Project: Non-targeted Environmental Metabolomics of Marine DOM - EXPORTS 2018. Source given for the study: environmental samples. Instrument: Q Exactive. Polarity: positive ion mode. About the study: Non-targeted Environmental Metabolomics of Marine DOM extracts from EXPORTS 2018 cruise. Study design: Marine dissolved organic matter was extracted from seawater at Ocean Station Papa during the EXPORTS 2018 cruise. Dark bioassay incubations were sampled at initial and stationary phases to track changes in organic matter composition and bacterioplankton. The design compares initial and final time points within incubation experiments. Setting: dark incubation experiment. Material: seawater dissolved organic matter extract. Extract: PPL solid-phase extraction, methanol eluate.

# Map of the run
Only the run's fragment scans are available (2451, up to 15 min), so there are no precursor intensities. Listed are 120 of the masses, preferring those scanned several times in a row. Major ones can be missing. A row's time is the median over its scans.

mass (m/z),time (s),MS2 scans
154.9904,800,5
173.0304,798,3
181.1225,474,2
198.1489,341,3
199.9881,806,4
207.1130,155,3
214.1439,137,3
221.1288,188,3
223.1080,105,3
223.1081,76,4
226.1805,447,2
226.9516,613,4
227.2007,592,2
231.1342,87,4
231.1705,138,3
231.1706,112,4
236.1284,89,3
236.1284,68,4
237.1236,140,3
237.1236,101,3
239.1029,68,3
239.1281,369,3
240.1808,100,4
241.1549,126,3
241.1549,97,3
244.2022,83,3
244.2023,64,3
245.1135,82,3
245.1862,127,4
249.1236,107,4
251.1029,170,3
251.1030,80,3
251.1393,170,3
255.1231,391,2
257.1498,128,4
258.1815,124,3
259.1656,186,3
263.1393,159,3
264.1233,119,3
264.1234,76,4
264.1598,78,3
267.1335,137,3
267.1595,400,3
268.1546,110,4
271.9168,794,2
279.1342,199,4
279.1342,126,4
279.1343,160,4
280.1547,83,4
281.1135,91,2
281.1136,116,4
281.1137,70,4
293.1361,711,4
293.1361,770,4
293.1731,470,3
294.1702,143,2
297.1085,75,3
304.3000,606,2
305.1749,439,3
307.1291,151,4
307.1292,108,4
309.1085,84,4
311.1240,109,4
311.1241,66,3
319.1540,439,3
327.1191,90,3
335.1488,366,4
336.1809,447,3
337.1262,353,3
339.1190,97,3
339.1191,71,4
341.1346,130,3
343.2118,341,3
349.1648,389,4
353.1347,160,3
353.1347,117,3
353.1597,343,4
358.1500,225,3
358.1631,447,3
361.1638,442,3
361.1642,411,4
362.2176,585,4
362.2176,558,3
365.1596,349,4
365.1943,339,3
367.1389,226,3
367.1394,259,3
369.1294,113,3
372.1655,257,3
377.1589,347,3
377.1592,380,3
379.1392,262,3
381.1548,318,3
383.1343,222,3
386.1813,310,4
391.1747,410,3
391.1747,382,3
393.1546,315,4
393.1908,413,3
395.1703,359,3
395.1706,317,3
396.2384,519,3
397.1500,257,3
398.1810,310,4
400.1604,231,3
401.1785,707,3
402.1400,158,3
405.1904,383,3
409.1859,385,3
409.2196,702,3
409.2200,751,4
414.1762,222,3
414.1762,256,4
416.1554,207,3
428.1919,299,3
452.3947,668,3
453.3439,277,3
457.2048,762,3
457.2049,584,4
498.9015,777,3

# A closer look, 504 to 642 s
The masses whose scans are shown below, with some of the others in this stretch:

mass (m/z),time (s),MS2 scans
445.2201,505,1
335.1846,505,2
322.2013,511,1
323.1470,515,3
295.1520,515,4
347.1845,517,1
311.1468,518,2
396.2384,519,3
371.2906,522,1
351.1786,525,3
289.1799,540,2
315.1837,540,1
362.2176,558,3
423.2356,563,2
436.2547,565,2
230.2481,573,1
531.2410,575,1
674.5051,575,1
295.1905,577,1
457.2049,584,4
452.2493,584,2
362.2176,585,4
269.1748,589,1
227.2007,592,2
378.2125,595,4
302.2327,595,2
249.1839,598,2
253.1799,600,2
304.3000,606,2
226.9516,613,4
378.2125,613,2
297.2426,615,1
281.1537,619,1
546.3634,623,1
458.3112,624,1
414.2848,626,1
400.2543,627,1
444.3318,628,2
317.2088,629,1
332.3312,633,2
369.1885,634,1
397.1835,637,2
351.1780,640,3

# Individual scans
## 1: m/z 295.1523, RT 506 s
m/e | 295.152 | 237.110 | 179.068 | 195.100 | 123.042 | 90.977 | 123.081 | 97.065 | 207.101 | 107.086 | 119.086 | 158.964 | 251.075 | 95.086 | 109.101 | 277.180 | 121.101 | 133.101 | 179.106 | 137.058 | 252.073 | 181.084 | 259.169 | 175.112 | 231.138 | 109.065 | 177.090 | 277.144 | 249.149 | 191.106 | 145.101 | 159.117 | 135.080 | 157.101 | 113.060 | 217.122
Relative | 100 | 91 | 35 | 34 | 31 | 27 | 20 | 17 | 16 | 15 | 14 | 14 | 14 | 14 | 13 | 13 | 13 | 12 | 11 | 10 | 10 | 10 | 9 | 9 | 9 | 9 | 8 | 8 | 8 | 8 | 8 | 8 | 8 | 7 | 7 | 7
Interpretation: Tentative composition C14H24NaO5+. May be an in-source fragment.
Peak formulas, by exact mass:
95.086: C7H11+
97.065: C6H9O+
107.086: C8H11+
109.065: C7H9O+
109.101: C8H13+
113.060: C6H9O2+
119.086: C9H11+
121.101: C9H13+
123.042: C5H8NaO2+
133.101: C10H13+
135.080: C9H11O+
137.058: C6H10NaO2+
145.101: C11H13+
157.101: C12H13+
159.117: C12H15+
175.112: C12H15O+
179.068: C8H12NaO3+
179.106: C11H15O2+
181.084: C8H14NaO3+
195.100: C9H16NaO3+
217.122: C14H17O2+
237.110: C11H18NaO4+ loss of C3H6O
295.152: C14H24NaO5+ precursor

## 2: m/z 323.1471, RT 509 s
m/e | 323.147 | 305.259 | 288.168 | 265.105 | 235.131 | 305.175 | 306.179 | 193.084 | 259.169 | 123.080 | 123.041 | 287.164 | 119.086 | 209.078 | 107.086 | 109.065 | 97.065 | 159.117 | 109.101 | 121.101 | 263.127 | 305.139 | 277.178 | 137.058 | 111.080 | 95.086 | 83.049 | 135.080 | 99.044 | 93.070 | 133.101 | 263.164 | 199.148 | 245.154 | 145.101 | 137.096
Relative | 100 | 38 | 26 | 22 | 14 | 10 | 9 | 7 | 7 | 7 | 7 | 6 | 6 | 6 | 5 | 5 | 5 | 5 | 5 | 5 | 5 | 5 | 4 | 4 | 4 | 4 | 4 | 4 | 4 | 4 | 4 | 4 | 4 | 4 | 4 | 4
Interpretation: Tentative composition C15H24NaO6+.
Peak formulas, by exact mass:
83.049: C5H7O+
93.070: C7H9+
95.086: C7H11+
97.065: C6H9O+
99.044: C5H7O2+
107.086: C8H11+
109.065: C7H9O+
109.101: C8H13+
111.080: C7H11O+
119.086: C9H11+
121.101: C9H13+
123.041: C5H8NaO2+
133.101: C10H13+
135.080: C9H11O+
137.058: C6H10NaO2+
137.096: C9H13O+
145.101: C11H13+
159.117: C12H15+
193.084: C9H14NaO3+
209.078: C9H14NaO4+
235.131: C12H20NaO3+ loss of C3H4O3
265.105: C12H18NaO5+ loss of C3H6O
323.147: C15H24NaO6+ precursor

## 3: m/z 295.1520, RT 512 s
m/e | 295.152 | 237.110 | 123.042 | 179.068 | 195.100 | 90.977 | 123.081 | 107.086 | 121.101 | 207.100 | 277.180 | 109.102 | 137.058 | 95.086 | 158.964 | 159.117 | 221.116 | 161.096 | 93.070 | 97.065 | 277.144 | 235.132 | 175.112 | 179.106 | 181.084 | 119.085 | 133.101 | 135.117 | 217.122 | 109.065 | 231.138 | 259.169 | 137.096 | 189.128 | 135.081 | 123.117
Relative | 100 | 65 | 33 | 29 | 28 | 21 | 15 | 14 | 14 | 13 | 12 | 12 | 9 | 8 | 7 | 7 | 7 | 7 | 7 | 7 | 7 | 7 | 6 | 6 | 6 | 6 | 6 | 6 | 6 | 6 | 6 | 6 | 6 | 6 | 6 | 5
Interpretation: Tentatively Puromycin aminonucleoside, CN(C)c1ncnc2c1ncn2C1OC(CO)C(N)C1O (C12H18N6O3, [M+H]+). The call may need more than this one scan.
Structure candidates for C12H18N6O3 [M+H]+, most likely first:
Puromycin aminonucleoside, CN(C)c1ncnc2c1ncn2C1OC(CO)C(N)C1O 0.53
CN(C)c1ncnc2c1ncn2C1OC(CO)C(O)C1N 0.03
not listed 0.44
Peak formulas, by exact mass:
93.070: C7H9+
95.086: C7H11+
97.065: C6H9O+
107.086: C8H11+
109.065: C7H9O+
109.102: C8H13+
179.068: C6H7N6O+
181.084: C6H9N6O+
195.100: C7H11N6O+
207.100: C8H11N6O+ loss of C4H8O2
221.116: C11H15N3O2+•
237.110: C9H13N6O2+ loss of C3H6O
295.152: C12H19N6O3+ precursor

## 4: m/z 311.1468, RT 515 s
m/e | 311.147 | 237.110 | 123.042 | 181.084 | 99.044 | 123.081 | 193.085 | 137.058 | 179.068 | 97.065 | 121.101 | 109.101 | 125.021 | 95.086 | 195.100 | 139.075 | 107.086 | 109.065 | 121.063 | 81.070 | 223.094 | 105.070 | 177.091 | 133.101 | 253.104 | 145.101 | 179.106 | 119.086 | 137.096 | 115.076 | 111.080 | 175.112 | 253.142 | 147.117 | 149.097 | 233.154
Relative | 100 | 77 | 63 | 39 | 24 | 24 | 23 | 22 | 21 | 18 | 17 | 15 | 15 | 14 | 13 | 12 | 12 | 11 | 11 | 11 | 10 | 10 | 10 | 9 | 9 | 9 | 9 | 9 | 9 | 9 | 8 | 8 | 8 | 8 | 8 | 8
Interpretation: Likely formula C14H24O6 ([M+Na]+, ion C14H24NaO6+).
Peak formulas, by exact mass:
81.070: C6H9+
95.086: C7H11+
97.065: C6H9O+
99.044: C5H7O2+
105.070: C8H9+
107.086: C8H11+
109.065: C7H9O+
109.101: C8H13+
111.080: C7H11O+
115.076: C6H11O2+
119.086: C9H11+
121.063: C6H10NaO+
121.101: C9H13+
123.042: C5H8NaO2+
125.021: C4H6NaO3+
133.101: C10H13+
137.058: C6H10NaO2+
137.096: C9H13O+
139.075: C8H11O2+
145.101: C11H13+
147.117: C11H15+
149.097: C10H13O+
175.112: C12H15O+
177.091: C11H13O2+
179.068: C8H12NaO3+
179.106: C11H15O2+
181.084: C8H14NaO3+
193.085: C9H14NaO3+
195.100: C9H16NaO3+
223.094: C10H16NaO4+ loss of C4H8O2
237.110: C11H18NaO4+ loss of C3H6O2
253.142: C12H22NaO4+ loss of C2H2O2
311.147: C14H24NaO6+ precursor

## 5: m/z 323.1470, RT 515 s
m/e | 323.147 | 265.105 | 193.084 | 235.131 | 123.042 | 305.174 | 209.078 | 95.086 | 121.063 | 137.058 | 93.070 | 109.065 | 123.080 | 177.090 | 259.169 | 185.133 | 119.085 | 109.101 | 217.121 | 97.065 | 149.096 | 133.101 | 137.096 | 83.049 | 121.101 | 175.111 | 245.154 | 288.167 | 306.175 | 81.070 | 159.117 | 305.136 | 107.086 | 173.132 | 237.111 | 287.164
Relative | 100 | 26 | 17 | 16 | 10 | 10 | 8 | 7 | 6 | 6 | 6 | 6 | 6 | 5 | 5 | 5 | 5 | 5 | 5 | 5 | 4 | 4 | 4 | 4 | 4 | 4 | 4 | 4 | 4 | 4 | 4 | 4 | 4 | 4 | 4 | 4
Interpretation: Tentative composition C15H24NaO6+.
Peak formulas, by exact mass:
81.070: C6H9+
83.049: C5H7O+
93.070: C7H9+
95.086: C7H11+
97.065: C6H9O+
107.086: C8H11+
109.065: C7H9O+
109.101: C8H13+
119.085: C9H11+
121.063: C6H10NaO+
121.101: C9H13+
123.042: C5H8NaO2+
133.101: C10H13+
137.058: C6H10NaO2+
137.096: C9H13O+
149.096: C10H13O+
159.117: C12H15+
173.132: C13H17+
175.111: C12H15O+
177.090: C9H14NaO2+
185.133: C14H17+
193.084: C9H14NaO3+
209.078: C9H14NaO4+
217.121: C12H18NaO2+
235.131: C12H20NaO3+ loss of C3H4O3
265.105: C12H18NaO5+ loss of C3H6O
305.136: C15H22NaO5+ loss of H2O
323.147: C15H24NaO6+ precursor

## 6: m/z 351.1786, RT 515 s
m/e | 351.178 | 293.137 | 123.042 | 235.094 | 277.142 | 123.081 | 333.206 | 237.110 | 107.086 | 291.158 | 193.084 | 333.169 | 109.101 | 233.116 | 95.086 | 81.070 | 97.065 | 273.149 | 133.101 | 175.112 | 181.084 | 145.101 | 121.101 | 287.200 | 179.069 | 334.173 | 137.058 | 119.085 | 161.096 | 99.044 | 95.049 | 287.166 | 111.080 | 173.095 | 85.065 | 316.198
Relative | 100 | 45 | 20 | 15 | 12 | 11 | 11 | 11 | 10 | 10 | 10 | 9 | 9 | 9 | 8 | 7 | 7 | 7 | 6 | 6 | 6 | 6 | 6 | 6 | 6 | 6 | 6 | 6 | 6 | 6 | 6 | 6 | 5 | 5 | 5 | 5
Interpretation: Likely formula C17H28O6 ([M+Na]+, ion C17H28NaO6+). This scan alone may not settle the call.
Peak formulas, by exact mass:
81.070: C6H9+
85.065: C5H9O+
95.049: C6H7O+
95.086: C7H11+
97.065: C6H9O+
99.044: C5H7O2+
107.086: C8H11+
109.101: C8H13+
111.080: C7H11O+
119.085: C9H11+
121.101: C9H13+
123.042: C5H8NaO2+
133.101: C10H13+
137.058: C6H10NaO2+
145.101: C11H13+
161.096: C11H13O+
175.112: C12H15O+
179.069: C8H12NaO3+
181.084: C8H14NaO3+
193.084: C9H14NaO3+
233.116: C12H18NaO3+
235.094: C11H16NaO4+
237.110: C11H18NaO4+
273.149: C17H21O3+
277.142: C14H22NaO4+ loss of C3H6O2
291.158: C17H23O4+
293.137: C14H22NaO5+ loss of C3H6O
333.169: C17H26NaO5+ loss of H2O
351.178: C17H28NaO6+ precursor

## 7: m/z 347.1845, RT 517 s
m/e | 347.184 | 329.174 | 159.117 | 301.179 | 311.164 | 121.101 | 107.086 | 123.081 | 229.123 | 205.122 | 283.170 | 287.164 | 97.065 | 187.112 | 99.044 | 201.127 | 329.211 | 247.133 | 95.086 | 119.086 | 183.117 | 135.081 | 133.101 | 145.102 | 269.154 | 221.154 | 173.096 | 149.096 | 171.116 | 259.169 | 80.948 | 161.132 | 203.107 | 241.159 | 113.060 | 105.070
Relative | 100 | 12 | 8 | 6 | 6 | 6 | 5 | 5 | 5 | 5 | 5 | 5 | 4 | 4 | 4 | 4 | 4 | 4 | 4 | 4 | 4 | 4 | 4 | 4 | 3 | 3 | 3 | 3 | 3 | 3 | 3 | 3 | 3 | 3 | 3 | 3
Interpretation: Tentative composition C20H27O5+. This scan alone may not settle the call.
Peak formulas, by exact mass:
95.086: C7H11+
97.065: C6H9O+
99.044: C5H7O2+
105.070: C8H9+
107.086: C8H11+
113.060: C6H9O2+
119.086: C9H11+
121.101: C9H13+
133.101: C10H13+
135.081: C9H11O+
145.102: C11H13+
149.096: C10H13O+
159.117: C12H15+
161.132: C12H17+
171.116: C13H15+
173.096: C12H13O+
183.117: C14H15+
187.112: C13H15O+
201.127: C14H17O+
203.107: C13H15O2+
205.122: C13H17O2+
221.154: C14H21O2+
229.123: C15H17O2+
241.159: C17H21O+
247.133: C15H19O3+
259.169: C17H23O2+ loss of C3H4O3
269.154: C18H21O2+ loss of C2H6O3
283.170: C19H23O2+ loss of CH2O2 + H2O
287.164: C18H23O3+ loss of C2H4O2
311.164: C20H23O3+ loss of 2 H2O
329.174: C20H25O4+ loss of H2O
347.184: C20H27O5+ precursor

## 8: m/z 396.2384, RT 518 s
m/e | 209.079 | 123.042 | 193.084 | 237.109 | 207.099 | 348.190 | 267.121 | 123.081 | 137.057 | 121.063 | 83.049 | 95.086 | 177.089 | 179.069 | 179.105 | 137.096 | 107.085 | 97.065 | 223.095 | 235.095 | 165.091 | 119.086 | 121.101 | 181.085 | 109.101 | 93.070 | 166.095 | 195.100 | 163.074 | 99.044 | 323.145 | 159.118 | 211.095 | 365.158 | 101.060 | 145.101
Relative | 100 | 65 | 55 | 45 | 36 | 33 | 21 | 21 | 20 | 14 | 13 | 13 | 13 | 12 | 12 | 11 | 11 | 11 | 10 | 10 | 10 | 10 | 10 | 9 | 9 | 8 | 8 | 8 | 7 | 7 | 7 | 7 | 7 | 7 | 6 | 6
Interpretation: Composition C21H34NO6+; not identified further. This scan alone may not settle the call.

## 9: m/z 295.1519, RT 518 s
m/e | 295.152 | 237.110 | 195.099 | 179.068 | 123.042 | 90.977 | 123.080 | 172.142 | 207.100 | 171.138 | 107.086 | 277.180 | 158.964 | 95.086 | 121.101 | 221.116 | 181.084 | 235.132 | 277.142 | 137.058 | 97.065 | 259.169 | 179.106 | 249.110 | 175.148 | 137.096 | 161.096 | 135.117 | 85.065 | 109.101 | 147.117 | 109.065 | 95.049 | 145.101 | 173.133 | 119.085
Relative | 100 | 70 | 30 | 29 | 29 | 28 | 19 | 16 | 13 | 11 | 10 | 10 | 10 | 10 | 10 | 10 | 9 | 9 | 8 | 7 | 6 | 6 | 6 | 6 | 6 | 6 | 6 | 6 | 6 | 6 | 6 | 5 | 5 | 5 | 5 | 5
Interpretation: Likely formula C14H24O5 ([M+Na]+, ion C14H24NaO5+). This scan alone may not settle the call.
Peak formulas, by exact mass:
85.065: C5H9O+
95.049: C6H7O+
95.086: C7H11+
97.065: C6H9O+
107.086: C8H11+
109.065: C7H9O+
109.101: C8H13+
119.085: C9H11+
121.101: C9H13+
123.042: C5H8NaO2+
135.117: C10H15+
137.058: C6H10NaO2+
137.096: C9H13O+
145.101: C11H13+
147.117: C11H15+
161.096: C11H13O+
171.138: C10H19O2+
173.133: C13H17+
175.148: C13H19+
179.068: C8H12NaO3+
179.106: C11H15O2+
181.084: C8H14NaO3+
195.099: C9H16NaO3+
207.100: C10H16NaO3+ loss of C4H8O2
235.132: C14H19O3+
237.110: C11H18NaO4+ loss of C3H6O
249.110: C12H18NaO4+ loss of C2H6O
277.142: C14H22NaO4+ loss of H2O
295.152: C14H24NaO5+ precursor

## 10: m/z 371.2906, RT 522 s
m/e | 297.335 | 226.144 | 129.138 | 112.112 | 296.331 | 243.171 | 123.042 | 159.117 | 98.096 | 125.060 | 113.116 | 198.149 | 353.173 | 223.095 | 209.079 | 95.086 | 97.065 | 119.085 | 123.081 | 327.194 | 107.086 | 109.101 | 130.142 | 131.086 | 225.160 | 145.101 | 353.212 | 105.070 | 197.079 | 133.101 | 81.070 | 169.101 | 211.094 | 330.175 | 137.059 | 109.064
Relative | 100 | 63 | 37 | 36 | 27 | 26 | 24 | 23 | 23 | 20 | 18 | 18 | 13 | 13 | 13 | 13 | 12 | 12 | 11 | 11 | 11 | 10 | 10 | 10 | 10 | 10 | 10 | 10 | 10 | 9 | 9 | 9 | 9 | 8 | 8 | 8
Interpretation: Composition C20H39N2O4+; not identified further. This scan alone may not settle the call.
Peak formulas, by exact mass:
81.070: C6H9+
95.086: C7H11+
97.065: C6H9O+
98.096: C6H12N+
105.070: C8H9+
107.086: C8H11+
109.064: C7H9O+
109.101: C8H13+
112.112: C7H14N+
119.085: C9H11+
125.060: C7H9O2+
129.138: C7H17N2+
131.086: C10H11+
133.101: C10H13+
137.059: C8H9O2+
145.101: C11H13+
159.117: C12H15+
169.101: C13H13+
198.149: C11H20NO2+
225.160: C12H21N2O2+
226.144: C12H20NO3+
243.171: C12H23N2O3+

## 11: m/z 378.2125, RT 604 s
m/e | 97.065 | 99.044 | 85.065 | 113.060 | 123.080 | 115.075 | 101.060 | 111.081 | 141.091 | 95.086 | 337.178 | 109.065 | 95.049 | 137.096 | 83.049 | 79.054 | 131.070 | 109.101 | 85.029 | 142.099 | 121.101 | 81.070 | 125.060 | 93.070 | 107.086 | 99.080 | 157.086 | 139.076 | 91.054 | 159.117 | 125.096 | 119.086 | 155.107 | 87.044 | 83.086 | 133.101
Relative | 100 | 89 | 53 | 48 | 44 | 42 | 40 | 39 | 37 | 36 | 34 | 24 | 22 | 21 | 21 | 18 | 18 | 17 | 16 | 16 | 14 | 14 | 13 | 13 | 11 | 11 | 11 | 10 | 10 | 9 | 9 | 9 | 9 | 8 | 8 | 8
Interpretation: Composition C17H32NO8+; not identified further.
Structure candidates for C17H28O8 [M+NH4]+, most likely first:
C(OCC(COCC1CO1)(COCC1CO1)COCC1CO1)C1CO1 0.25
not listed 0.75
Peak formulas, by exact mass:
79.054: C6H7+
81.070: C6H9+
83.049: C5H7O+
83.086: C6H11+
85.029: C4H5O2+
85.065: C5H9O+
87.044: C4H7O2+
91.054: C7H7+
93.070: C7H9+
95.049: C6H7O+
95.086: C7H11+
97.065: C6H9O+
99.044: C5H7O2+
99.080: C6H11O+
101.060: C5H9O2+
107.086: C8H11+
109.065: C7H9O+
109.101: C8H13+
111.081: C7H11O+
113.060: C6H9O2+
115.075: C6H11O2+
119.086: C9H11+
121.101: C9H13+
125.060: C7H9O2+
125.096: C8H13O+
131.070: C6H11O3+
133.101: C10H13+
137.096: C9H13O+
139.076: C8H11O2+
141.091: C8H13O2+
155.107: C9H15O2+
157.086: C8H13O3+
159.117: C12H15+

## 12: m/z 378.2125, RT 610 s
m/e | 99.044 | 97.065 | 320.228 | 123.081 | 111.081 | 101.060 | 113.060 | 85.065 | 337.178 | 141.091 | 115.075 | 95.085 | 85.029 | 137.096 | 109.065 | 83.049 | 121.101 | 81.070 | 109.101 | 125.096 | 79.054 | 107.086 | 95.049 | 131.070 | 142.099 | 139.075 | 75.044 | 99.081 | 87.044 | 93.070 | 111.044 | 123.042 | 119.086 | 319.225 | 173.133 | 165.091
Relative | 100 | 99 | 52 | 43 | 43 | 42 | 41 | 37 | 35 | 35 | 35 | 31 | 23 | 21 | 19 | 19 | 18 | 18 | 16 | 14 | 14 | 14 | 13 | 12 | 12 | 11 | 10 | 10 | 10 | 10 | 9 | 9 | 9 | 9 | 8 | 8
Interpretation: Composition C17H32NO8+; not identified further.
Structure candidates for C17H28O8 [M+NH4]+, most likely first:
C(OCC(COCC1CO1)(COCC1CO1)COCC1CO1)C1CO1 0.25
not listed 0.75
Peak formulas, by exact mass:
75.044: C3H7O2+
79.054: C6H7+
81.070: C6H9+
83.049: C5H7O+
85.029: C4H5O2+
85.065: C5H9O+
87.044: C4H7O2+
93.070: C7H9+
95.049: C6H7O+
95.085: C7H11+
97.065: C6H9O+
99.044: C5H7O2+
99.081: C6H11O+
101.060: C5H9O2+
107.086: C8H11+
109.065: C7H9O+
109.101: C8H13+
111.044: C6H7O2+
111.081: C7H11O+
113.060: C6H9O2+
115.075: C6H11O2+
119.086: C9H11+
121.101: C9H13+
125.096: C8H13O+
131.070: C6H11O3+
137.096: C9H13O+
139.075: C8H11O2+
141.091: C8H13O2+
165.091: C10H13O2+
173.133: C13H17+

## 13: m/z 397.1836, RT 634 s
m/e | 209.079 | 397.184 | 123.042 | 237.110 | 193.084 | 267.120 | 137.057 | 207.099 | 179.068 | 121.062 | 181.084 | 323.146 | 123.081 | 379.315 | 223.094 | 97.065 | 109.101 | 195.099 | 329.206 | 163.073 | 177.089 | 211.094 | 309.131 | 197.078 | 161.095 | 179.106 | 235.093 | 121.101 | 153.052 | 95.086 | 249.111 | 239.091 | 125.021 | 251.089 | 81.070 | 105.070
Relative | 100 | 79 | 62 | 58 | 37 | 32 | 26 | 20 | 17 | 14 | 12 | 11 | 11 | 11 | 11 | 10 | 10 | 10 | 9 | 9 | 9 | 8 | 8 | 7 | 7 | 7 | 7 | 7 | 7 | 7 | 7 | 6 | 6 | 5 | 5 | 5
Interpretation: Likely formula C18H30O8 ([M+Na]+, ion C18H30NaO8+).
Peak formulas, by exact mass:
81.070: C6H9+
95.086: C7H11+
97.065: C6H9O+
105.070: C8H9+
109.101: C8H13+
121.062: C6H10NaO+
121.101: C9H13+
123.042: C5H8NaO2+
125.021: C4H6NaO3+
137.057: C6H10NaO2+
153.052: C6H10NaO3+
163.073: C8H12NaO2+
177.089: C9H14NaO2+
179.068: C8H12NaO3+
179.106: C11H15O2+
181.084: C8H14NaO3+
193.084: C9H14NaO3+
195.099: C9H16NaO3+
197.078: C8H14NaO4+
207.099: C10H16NaO3+
209.079: C9H14NaO4+
211.094: C9H16NaO4+
223.094: C10H16NaO4+
235.093: C11H16NaO4+
237.110: C11H18NaO4+
239.091: C12H15O5+
249.111: C12H18NaO4+
251.089: C11H16NaO5+
267.120: C12H20NaO5+
309.131: C14H22NaO6+ loss of C4H8O2
323.146: C15H24NaO6+ loss of C3H6O2
397.184: C18H30NaO8+ precursor

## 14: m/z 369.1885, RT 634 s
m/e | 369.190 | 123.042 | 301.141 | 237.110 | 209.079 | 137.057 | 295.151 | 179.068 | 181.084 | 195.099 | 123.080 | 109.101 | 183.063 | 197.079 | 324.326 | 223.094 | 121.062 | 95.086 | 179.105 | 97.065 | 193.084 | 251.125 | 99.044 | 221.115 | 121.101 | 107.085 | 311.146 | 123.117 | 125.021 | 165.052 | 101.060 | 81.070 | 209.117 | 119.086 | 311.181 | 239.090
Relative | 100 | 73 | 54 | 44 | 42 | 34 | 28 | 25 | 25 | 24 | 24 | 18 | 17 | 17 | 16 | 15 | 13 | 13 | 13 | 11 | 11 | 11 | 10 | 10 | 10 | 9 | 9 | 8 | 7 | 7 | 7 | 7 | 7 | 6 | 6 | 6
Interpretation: Likely formula C17H30O7 ([M+Na]+, ion C17H30NaO7+).
Peak formulas, by exact mass:
81.070: C6H9+
95.086: C7H11+
97.065: C6H9O+
99.044: C5H7O2+
101.060: C5H9O2+
107.085: C8H11+
109.101: C8H13+
119.086: C9H11+
121.062: C6H10NaO+
121.101: C9H13+
123.042: C5H8NaO2+
123.117: C9H15+
125.021: C4H6NaO3+
137.057: C6H10NaO2+
165.052: C7H10NaO3+
179.068: C8H12NaO3+
179.105: C9H16NaO2+
181.084: C8H14NaO3+
183.063: C7H12NaO4+
193.084: C9H14NaO3+
195.099: C9H16NaO3+
197.079: C8H14NaO4+
209.079: C9H14NaO4+
209.117: C12H17O3+
221.115: C11H18NaO3+
223.094: C10H16NaO4+
237.110: C11H18NaO4+
239.090: C10H16NaO5+
251.125: C12H20NaO4+
295.151: C14H24NaO5+ loss of C3H6O2
311.146: C14H24NaO6+ loss of C3H6O
369.190: C17H30NaO7+ precursor

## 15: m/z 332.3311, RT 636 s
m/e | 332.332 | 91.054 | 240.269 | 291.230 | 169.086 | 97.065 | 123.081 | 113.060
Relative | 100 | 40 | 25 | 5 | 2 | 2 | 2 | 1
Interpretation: [M]+ of C23H42N: Benzyl-dimethyl-tetradecylammonium, CCCCCCCCCCCCCC[N+](C)(C)Cc1ccccc1, or an isomer much like it. Likely class: Benzene and substituted derivatives.
Peak formulas, by exact mass:
91.054: C7H7+
240.269: C16H34N+ loss of C7H8
332.332: C23H42N+ precursor

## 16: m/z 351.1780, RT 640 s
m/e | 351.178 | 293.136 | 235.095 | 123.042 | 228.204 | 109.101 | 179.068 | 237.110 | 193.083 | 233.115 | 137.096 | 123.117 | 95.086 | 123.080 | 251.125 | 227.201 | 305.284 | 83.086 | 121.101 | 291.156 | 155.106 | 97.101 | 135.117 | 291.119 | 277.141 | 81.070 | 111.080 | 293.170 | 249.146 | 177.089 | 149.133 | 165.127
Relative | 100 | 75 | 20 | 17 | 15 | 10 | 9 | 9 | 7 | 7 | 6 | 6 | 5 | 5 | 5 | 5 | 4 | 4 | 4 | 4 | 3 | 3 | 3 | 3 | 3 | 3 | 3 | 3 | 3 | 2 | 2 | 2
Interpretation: Likely formula C17H28O6 ([M+Na]+, ion C17H28NaO6+).
Peak formulas, by exact mass:
83.086: C6H11+
95.086: C7H11+
97.101: C7H13+
109.101: C8H13+
121.101: C9H13+
123.042: C5H8NaO2+
123.117: C9H15+
135.117: C10H15+
137.096: C9H13O+
155.106: C9H15O2+
179.068: C8H12NaO3+
193.083: C9H14NaO3+
227.201: C14H27O2+
233.115: C12H18NaO3+
235.095: C11H16NaO4+
237.110: C11H18NaO4+
251.125: C12H20NaO4+
277.141: C14H22NaO4+ loss of C3H6O2
291.119: C14H20NaO5+ loss of C3H8O
291.156: C15H24NaO4+ loss of C2H4O2
293.136: C14H22NaO5+ loss of C3H6O
351.178: C17H28NaO6+ precursor

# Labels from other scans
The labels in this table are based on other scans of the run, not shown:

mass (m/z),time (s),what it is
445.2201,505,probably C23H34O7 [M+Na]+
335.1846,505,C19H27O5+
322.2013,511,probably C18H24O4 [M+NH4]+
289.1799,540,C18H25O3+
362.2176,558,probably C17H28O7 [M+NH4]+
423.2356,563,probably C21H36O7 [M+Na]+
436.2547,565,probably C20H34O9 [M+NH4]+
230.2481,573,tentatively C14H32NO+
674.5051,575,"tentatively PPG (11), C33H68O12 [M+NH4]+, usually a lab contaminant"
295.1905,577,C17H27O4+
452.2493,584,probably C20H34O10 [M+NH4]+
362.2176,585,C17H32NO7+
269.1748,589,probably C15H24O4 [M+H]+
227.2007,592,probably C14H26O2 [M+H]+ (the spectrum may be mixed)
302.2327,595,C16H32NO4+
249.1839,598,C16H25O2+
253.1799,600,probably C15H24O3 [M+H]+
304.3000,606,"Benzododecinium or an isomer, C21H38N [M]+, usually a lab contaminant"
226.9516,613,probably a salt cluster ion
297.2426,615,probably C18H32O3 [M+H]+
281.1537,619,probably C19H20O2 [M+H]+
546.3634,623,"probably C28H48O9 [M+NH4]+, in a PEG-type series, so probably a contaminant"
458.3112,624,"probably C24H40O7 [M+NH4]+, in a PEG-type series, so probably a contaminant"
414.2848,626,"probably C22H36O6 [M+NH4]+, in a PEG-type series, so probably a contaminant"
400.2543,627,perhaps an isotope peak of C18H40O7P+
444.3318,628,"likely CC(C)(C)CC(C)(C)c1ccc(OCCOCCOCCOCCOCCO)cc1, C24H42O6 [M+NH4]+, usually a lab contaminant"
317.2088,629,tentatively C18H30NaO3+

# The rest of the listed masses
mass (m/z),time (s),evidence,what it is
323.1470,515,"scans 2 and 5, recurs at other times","tentatively C15H24NaO6+ (perhaps background, or a peak's tail)"
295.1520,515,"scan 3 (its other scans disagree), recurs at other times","tentatively Puromycin aminonucleoside, C12H18N6O3 [M+H]+ (perhaps background, or a peak's tail)"
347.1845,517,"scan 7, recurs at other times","tentatively C20H27O5+ (perhaps background, or a peak's tail)"
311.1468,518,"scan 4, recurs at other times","probably C14H24O6 [M+Na]+ (perhaps background, or a peak's tail)"
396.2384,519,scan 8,probably C21H34NO6+
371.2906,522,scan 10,probably C20H39N2O4+
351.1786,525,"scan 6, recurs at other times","probably C17H28O6 [M+Na]+ (perhaps background, or a peak's tail)"
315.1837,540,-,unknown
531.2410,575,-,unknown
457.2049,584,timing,probably [M+Na]+ of the molecule that gives 452.2493 (C20H34O10)
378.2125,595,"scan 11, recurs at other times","C17H32NO8+ (perhaps background, or a peak's tail)"
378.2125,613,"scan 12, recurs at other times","C17H32NO8+ (perhaps background, or a peak's tail)"
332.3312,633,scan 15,"Benzyl-dimethyl-tetradecylammonium or an isomer, C23H42N [M]+, usually a lab contaminant"
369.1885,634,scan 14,probably C17H30O7 [M+Na]+
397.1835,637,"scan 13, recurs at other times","probably C18H30O8 [M+Na]+ (perhaps background, or a peak's tail)"
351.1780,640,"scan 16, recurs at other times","probably C17H28O6 [M+Na]+ (perhaps background, or a peak's tail)"

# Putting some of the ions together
- At 584 s, 2 masses probably come from one molecule, C20H34O10: 452.2493 [M+NH4]+ and 457.2049 [M+Na]+.